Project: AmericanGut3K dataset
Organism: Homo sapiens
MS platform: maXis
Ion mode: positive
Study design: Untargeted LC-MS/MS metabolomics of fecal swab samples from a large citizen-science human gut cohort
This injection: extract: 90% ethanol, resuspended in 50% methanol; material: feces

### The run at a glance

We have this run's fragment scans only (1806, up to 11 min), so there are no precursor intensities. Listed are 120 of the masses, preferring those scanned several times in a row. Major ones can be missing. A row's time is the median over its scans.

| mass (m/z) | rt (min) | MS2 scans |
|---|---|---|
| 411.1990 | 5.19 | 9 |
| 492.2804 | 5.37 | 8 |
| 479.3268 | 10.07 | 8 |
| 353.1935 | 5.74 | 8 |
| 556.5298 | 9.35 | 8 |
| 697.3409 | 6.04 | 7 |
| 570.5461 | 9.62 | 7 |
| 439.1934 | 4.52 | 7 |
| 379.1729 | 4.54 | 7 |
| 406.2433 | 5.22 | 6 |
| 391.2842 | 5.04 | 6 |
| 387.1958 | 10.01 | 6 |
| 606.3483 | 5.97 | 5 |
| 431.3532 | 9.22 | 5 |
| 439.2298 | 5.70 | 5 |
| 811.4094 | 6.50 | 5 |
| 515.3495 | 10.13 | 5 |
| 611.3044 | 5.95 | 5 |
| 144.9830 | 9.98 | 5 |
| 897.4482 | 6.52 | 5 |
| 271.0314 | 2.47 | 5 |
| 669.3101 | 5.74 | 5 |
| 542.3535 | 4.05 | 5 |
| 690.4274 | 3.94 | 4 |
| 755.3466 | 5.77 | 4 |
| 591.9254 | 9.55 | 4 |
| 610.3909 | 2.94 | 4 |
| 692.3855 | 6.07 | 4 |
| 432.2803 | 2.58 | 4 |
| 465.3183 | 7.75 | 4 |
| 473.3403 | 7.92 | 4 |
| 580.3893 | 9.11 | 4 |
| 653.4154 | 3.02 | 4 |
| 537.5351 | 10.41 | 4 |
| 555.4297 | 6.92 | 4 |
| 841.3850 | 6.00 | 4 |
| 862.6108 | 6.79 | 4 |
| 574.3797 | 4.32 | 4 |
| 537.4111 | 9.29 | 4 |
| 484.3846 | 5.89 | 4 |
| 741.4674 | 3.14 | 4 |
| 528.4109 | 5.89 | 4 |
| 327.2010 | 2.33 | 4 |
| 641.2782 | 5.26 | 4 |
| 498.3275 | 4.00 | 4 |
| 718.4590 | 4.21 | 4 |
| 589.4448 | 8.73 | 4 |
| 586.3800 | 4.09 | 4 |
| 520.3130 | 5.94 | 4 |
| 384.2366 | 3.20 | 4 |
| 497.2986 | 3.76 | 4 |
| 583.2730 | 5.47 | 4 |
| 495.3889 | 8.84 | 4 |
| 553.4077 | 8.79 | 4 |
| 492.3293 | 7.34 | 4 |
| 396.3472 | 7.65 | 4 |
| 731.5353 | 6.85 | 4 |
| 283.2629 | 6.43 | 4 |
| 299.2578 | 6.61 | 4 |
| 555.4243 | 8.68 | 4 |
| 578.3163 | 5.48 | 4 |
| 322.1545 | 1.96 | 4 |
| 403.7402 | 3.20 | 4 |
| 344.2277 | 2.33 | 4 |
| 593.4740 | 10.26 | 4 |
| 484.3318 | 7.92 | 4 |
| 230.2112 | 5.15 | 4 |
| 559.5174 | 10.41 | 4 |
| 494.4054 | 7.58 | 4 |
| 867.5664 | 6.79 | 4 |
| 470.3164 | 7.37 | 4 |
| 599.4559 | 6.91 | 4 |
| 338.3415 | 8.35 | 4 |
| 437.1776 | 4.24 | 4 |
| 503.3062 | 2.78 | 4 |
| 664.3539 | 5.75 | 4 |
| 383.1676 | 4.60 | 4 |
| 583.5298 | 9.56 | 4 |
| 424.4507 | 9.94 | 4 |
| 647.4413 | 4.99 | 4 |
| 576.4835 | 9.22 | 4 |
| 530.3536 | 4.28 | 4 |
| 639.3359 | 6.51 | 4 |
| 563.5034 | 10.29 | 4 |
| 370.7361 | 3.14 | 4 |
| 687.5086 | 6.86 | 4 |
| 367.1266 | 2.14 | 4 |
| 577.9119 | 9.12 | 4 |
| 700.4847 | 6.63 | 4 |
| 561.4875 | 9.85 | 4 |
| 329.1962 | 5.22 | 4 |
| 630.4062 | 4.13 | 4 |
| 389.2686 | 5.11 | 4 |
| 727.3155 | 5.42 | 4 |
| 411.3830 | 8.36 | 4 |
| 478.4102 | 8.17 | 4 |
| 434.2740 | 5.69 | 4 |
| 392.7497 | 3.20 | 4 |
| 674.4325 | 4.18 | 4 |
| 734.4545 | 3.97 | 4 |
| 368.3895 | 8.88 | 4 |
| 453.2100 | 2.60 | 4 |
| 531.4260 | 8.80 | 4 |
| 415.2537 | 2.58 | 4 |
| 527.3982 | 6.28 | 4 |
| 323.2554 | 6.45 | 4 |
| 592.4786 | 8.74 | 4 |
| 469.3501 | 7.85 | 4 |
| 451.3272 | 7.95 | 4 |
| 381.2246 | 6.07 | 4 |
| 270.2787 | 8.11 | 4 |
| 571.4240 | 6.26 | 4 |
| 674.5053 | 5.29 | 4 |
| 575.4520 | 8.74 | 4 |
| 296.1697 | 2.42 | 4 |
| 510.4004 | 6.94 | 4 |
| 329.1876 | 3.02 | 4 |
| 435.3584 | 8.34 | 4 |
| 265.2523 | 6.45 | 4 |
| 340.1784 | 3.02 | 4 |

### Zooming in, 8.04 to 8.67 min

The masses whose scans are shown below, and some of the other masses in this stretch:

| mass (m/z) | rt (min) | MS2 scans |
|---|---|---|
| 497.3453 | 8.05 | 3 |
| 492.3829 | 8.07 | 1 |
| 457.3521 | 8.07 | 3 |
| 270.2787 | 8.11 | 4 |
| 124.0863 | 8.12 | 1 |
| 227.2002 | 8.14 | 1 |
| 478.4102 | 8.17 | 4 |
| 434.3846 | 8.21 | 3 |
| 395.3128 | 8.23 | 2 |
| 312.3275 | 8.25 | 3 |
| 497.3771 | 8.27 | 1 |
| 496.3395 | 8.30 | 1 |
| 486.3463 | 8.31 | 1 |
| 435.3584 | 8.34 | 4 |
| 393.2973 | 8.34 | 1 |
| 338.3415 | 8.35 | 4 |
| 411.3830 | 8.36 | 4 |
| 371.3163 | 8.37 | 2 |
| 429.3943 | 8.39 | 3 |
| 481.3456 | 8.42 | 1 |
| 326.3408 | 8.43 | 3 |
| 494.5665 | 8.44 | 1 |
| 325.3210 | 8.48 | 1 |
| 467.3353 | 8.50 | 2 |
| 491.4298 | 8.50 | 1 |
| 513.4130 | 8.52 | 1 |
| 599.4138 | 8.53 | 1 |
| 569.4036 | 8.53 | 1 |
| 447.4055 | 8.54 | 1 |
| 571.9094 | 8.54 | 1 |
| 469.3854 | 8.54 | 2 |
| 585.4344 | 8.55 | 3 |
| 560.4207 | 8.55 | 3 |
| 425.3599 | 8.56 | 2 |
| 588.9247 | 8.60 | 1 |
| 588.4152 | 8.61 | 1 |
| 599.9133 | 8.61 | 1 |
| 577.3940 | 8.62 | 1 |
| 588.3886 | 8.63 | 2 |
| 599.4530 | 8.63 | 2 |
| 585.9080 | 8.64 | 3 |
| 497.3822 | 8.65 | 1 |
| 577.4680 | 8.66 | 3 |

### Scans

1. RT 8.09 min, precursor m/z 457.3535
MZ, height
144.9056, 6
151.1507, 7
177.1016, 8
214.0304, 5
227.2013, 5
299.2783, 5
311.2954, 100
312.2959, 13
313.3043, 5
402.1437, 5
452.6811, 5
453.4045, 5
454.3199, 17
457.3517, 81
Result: Tentative composition C26H49O6+. A better scan would help confirm this.
Peak assignments: 227.2013 = C14H27O2+; 311.2954 = C20H39O2+ loss of C6H10O4; 457.3517 = C26H49O6+ precursor

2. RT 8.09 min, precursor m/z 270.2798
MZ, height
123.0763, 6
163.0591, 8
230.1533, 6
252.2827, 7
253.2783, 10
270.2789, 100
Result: Tentative composition C17H36NO+.

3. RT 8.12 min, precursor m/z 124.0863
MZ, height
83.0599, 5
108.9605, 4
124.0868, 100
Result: The ion is C6H10N3+. A better scan would help confirm this.
Peak assignments: 83.0599 = C4H7N2+ loss of C2H3N; 124.0868 = C6H10N3+ precursor

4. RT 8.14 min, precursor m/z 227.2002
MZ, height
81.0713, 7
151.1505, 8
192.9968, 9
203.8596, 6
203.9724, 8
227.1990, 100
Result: Ion C14H27O2+, likely [M+H]+ of C14H26O2; structure open.

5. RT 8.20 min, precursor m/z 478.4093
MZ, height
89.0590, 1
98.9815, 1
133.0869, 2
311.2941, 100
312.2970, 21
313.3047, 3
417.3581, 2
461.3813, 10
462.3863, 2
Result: The ion is C26H56NO6+. Much of the strong signal is not assigned to this ion.

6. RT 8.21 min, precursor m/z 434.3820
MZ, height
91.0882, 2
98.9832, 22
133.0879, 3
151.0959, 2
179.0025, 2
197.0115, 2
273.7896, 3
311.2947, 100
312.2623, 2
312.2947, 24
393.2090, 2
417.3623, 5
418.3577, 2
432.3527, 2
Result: The ion is C24H52NO5+. Much of the strong signal is not assigned to this ion.

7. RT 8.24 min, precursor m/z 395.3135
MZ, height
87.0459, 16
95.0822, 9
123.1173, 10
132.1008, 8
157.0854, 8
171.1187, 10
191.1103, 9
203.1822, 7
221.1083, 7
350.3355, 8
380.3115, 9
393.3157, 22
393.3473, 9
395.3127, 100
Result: Tentative composition C24H43O4+. A better scan would help confirm this.

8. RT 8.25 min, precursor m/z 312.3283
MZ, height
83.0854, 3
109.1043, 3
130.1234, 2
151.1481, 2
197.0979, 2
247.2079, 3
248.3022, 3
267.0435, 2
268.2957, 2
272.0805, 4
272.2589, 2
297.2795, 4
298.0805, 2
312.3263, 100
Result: Tentative composition C20H42NO+. A better scan would help confirm this.

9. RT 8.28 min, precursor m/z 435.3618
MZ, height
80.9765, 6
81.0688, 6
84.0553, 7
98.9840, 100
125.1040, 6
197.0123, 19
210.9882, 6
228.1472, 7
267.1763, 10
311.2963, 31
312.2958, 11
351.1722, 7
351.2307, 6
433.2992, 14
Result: Ion C24H52O4P+, likely [M+H]+ of C24H51O4P; structure open. Class: Organic phosphoric acids and derivatives. A better scan would help confirm this.
Peak assignments: 81.0688 = C6H9+; 98.9840 = H4O4P+
Chance of each structure for C24H51O4P [M+H]+: Tris(2-ethylhexyl)phosphate, CCCCC(CC)COP(=O)(OCC(CC)CCCC)OCC(CC)CCCC (0.31); trioctyl phosphate, CCCCCCCCOP(=O)(OCCCCCCCC)OCCCCCCCC (0.03); none of these (0.66)

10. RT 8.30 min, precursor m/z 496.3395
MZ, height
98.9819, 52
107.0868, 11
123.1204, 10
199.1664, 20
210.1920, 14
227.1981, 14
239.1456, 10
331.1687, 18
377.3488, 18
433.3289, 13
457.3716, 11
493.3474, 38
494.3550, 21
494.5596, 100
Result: Tentative composition C24H51NO7P+. Much of the strong signal is not assigned to this ion.

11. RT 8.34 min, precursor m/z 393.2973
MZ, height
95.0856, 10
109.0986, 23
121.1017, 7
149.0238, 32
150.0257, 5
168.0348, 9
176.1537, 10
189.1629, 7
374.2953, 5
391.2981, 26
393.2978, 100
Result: Tentative composition C24H41O4+. A better scan would help confirm this.

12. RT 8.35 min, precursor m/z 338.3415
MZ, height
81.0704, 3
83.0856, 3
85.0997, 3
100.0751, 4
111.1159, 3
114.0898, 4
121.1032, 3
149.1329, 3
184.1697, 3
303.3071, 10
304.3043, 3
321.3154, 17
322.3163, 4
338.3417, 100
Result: Tentatively the lipid FA 22:1 amide (C22H43NO, [M+H]+).
Peak assignments: 81.0704 = C6H9+; 83.0856 = C6H11+; 100.0751 = C5H10NO+; 111.1159 = C8H15+; 149.1329 = C11H17+; 184.1697 = C11H22NO+ loss of C11H22; 321.3154 = C22H41O+ loss of NH3; 338.3417 = C22H44NO+ precursor

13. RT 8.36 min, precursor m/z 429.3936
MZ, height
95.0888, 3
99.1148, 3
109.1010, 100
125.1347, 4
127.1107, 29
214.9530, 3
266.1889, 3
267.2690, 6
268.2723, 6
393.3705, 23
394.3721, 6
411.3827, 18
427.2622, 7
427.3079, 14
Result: The ion is C26H53O4+. A better scan would help confirm this.
Peak assignments: 109.1010 = C8H13+; 127.1107 = C8H15O+; 267.2690 = C18H35O+ loss of C8H18O3; 393.3705 = C26H49O2+ loss of 2 H2O; 411.3827 = C26H51O3+ loss of H2O

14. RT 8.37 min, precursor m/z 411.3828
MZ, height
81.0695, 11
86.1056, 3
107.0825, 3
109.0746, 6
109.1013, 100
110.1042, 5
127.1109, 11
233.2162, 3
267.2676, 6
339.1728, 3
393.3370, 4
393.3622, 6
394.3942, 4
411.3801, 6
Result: Ion C26H51O3+, likely [M+H]+ of C26H50O3; structure open. A better scan would help confirm this.
Peak assignments: 81.0695 = C6H9+; 109.1013 = C8H13+; 127.1109 = C8H15O+; 267.2676 = C18H35O+ loss of C8H16O2; 411.3801 = C26H51O3+ precursor

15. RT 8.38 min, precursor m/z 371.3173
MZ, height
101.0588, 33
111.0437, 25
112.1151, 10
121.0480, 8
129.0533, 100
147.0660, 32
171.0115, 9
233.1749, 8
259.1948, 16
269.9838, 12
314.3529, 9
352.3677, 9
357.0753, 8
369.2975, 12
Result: Tentative composition C22H43O4+.
Peak assignments: 101.0588 = C5H9O2+; 111.0437 = C6H7O2+; 129.0533 = C6H9O3+; 233.1749 = C12H25O4+ loss of C10H18

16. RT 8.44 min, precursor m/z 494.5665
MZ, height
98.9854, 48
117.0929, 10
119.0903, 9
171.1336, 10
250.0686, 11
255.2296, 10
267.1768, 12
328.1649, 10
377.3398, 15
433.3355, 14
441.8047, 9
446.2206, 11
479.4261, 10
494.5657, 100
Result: Tentative composition C34H72N+. A better scan would help confirm this. Much of the strong signal is not assigned to this ion.

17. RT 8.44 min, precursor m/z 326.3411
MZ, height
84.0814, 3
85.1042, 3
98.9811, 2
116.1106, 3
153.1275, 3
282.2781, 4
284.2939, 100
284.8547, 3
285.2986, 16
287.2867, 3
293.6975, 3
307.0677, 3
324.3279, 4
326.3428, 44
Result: The ion is C21H44NO+. A better scan would help confirm this.
Peak assignments: 282.2781 = C18H36NO+ loss of C3H8; 284.2939 = C18H38NO+ loss of C3H6; 326.3428 = C21H44NO+ precursor
Chance of each structure for C21H43NO [M+H]+: N-propan-2-yloctadecanamide, CCCCCCCCCCCCCCCCCC(=O)NC(C)C (0.10); 16-methyl-N-propan-2-ylheptadecanamide, CC(C)CCCCCCCCCCCCCCC(=O)NC(C)C (0.05); none of these (0.85)

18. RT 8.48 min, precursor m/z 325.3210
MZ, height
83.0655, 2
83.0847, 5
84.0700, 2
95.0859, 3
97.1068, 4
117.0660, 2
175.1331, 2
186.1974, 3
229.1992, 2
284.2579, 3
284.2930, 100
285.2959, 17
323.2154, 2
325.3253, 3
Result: Tentative composition C20H41N2O+. A better scan would help confirm this.
Peak assignments: 83.0847 = C6H11+; 284.2930 = C18H38NO+ loss of C2H3N

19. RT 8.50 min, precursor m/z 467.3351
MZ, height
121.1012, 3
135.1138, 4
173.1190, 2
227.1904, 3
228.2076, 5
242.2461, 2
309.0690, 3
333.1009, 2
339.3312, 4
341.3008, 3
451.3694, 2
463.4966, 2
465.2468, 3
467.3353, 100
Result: Tentative composition C27H47O6+. A better scan would help confirm this.

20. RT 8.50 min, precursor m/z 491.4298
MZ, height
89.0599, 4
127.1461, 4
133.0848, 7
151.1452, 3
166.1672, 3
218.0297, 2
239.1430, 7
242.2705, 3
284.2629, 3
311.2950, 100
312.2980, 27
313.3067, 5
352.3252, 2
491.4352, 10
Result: The ion is C28H59O6+. A better scan would help confirm this. Much of the strong signal is not assigned to this ion.

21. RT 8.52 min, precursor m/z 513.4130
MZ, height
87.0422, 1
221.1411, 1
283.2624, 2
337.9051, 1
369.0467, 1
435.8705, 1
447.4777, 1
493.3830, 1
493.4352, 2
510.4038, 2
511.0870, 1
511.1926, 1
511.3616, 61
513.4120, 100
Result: Tentative composition C28H58NaO6+. This ion alone may not settle the call.

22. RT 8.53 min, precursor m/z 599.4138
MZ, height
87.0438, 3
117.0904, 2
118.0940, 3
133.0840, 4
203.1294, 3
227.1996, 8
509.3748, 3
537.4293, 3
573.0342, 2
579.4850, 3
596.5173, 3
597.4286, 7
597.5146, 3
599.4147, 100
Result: Tentative composition C33H59O9+. A better scan would help confirm this.

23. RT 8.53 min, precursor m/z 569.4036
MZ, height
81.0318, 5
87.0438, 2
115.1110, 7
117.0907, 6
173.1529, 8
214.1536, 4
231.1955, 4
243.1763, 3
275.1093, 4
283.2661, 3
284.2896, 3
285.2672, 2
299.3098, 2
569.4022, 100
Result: Tentative composition C30H58NaO8+. A better scan would help confirm this.

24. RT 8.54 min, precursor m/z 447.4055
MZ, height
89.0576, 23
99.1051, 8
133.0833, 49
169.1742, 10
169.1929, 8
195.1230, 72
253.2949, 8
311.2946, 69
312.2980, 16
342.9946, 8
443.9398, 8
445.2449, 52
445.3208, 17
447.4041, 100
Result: The ion is C26H55O5+. A better scan would help confirm this. Much of the strong signal is not assigned to this ion.

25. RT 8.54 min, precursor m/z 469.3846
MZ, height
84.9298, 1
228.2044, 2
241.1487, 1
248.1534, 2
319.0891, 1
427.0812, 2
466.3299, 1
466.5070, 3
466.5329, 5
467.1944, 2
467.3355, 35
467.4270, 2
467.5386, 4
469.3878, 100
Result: Tentative composition C26H54NaO5+. This ion alone may not settle the call.

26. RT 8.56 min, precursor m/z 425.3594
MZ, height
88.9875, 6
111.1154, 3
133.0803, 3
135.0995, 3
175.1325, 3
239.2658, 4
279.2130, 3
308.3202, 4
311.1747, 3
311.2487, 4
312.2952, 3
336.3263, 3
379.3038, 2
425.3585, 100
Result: Tentative composition C26H49O4+. A better scan would help confirm this.

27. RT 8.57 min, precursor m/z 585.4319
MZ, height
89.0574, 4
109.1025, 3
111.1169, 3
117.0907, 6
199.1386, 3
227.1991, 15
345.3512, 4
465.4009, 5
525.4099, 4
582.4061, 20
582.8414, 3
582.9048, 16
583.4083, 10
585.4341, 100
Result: Tentative composition C33H61O8+. A better scan would help confirm this.

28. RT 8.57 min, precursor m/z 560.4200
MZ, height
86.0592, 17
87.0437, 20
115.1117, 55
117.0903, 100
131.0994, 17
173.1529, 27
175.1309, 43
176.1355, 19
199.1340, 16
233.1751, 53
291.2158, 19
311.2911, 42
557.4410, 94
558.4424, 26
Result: Small ions: 87.0437 C4H7O2+, 86.0592 C4H8NO+. No confident formula. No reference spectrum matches.

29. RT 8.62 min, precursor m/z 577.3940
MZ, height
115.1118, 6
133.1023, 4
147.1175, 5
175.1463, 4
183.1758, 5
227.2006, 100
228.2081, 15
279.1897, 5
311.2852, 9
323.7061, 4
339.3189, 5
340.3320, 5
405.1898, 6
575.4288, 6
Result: Tentative composition C30H57O10+. Class: Fatty Acyls.
Peak assignments: 115.1118 = C7H15O+; 147.1175 = C11H15+; 227.2006 = C14H27O2+
Chance of each structure for C30H56O10 [M+H]+: CCCCCCCCCCCC(O)CC(=O)OC(CCCCCCC)CC(=O)OC1OC(CO)C(O)C(O)C1O (0.20); C=C(C)C(=O)OCCOCCOCCOCCOCCOCCOCCOC(=O)CCCCCCCCCCC (0.11); CCCCCCCCCCCC(CC(=O)OC(=O)CC(O)CCCCCCC)OC1OC(CO)C(O)C(O)C1O (0.10); CCCCCCCCCCCC(CC(=O)OC(CCCCCCC)CC(=O)O)OC1OC(CO)C(O)C(O)C1O (0.05); none of these (0.54)

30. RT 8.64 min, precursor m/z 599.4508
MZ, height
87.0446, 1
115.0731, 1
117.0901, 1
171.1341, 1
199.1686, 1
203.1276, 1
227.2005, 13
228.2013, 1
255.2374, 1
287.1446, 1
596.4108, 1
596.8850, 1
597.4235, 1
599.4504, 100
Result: Tentative composition C32H64NaO8+. This ion alone may not settle the call.
Peak assignments: 87.0446 = C4H7O2+; 117.0901 = C6H13O2+; 199.1686 = C12H23O2+; 203.1276 = C10H19O4+; 227.2005 = C14H27O2+; 287.1446 = C12H24NaO6+; 599.4504 = C32H64NaO8+ precursor

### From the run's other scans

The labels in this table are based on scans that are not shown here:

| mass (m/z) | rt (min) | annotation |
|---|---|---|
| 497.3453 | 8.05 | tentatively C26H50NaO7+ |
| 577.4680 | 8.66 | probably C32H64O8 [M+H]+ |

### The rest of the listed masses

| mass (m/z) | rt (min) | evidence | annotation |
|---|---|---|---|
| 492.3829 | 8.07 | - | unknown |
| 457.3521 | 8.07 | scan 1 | tentatively C26H49O6+ |
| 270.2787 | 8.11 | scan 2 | tentatively C17H36NO+ |
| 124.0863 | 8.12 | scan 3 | probably C6H10N3+ |
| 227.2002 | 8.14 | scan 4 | probably C14H26O2 [M+H]+ |
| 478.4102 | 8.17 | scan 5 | probably C26H56NO6+ (the spectrum may be mixed) |
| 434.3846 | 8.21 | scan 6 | probably C24H52NO5+ (the spectrum may be mixed) |
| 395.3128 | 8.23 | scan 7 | tentatively C24H43O4+ |
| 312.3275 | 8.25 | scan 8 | tentatively C20H42NO+ |
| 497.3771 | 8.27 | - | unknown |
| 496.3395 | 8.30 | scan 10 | tentatively C24H51NO7P+ (the spectrum may be mixed) |
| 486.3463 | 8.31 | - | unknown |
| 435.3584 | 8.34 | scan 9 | probably C24H51O4P [M+H]+ |
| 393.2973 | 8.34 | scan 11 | tentatively C24H41O4+ |
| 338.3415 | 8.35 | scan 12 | tentatively FA 22:1 amide, C22H43NO [M+H]+, usually a lab contaminant |
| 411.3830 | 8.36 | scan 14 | probably C26H50O3 [M+H]+ |
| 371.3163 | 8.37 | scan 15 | tentatively C22H43O4+ |
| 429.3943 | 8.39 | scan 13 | probably C26H53O4+ |
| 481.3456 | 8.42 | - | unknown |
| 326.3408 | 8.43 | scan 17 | probably C21H44NO+ |
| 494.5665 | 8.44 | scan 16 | tentatively C34H72N+ (the spectrum may be mixed) |
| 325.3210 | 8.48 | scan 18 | tentatively C20H41N2O+ |
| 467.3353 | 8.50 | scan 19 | tentatively C27H47O6+ |
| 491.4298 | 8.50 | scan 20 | probably C28H59O6+ (the spectrum may be mixed) |
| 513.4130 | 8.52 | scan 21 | tentatively C28H58NaO6+ |
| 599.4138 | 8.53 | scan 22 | tentatively C33H59O9+ |
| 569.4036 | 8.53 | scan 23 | tentatively C30H58NaO8+ |
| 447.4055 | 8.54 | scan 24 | probably C26H55O5+ (the spectrum may be mixed) |
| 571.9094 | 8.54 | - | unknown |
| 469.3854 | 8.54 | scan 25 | tentatively C26H54NaO5+ |
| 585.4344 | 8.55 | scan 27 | tentatively C33H61O8+ |
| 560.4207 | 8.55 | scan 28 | unknown |
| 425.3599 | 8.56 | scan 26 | tentatively C26H49O4+ |
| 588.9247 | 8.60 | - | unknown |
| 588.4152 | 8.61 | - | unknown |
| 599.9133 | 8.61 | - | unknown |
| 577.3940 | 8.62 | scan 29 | tentatively C30H57O10+ |
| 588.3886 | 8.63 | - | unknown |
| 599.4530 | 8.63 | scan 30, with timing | probably [M+Na]+ of the molecule that gives 577.4680 (C32H64O8) |
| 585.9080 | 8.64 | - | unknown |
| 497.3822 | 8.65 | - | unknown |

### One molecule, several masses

- At 8.66 min, 2 masses probably come from one molecule, C32H64O8: 577.4680 [M+H]+ and 599.4530 [M+Na]+.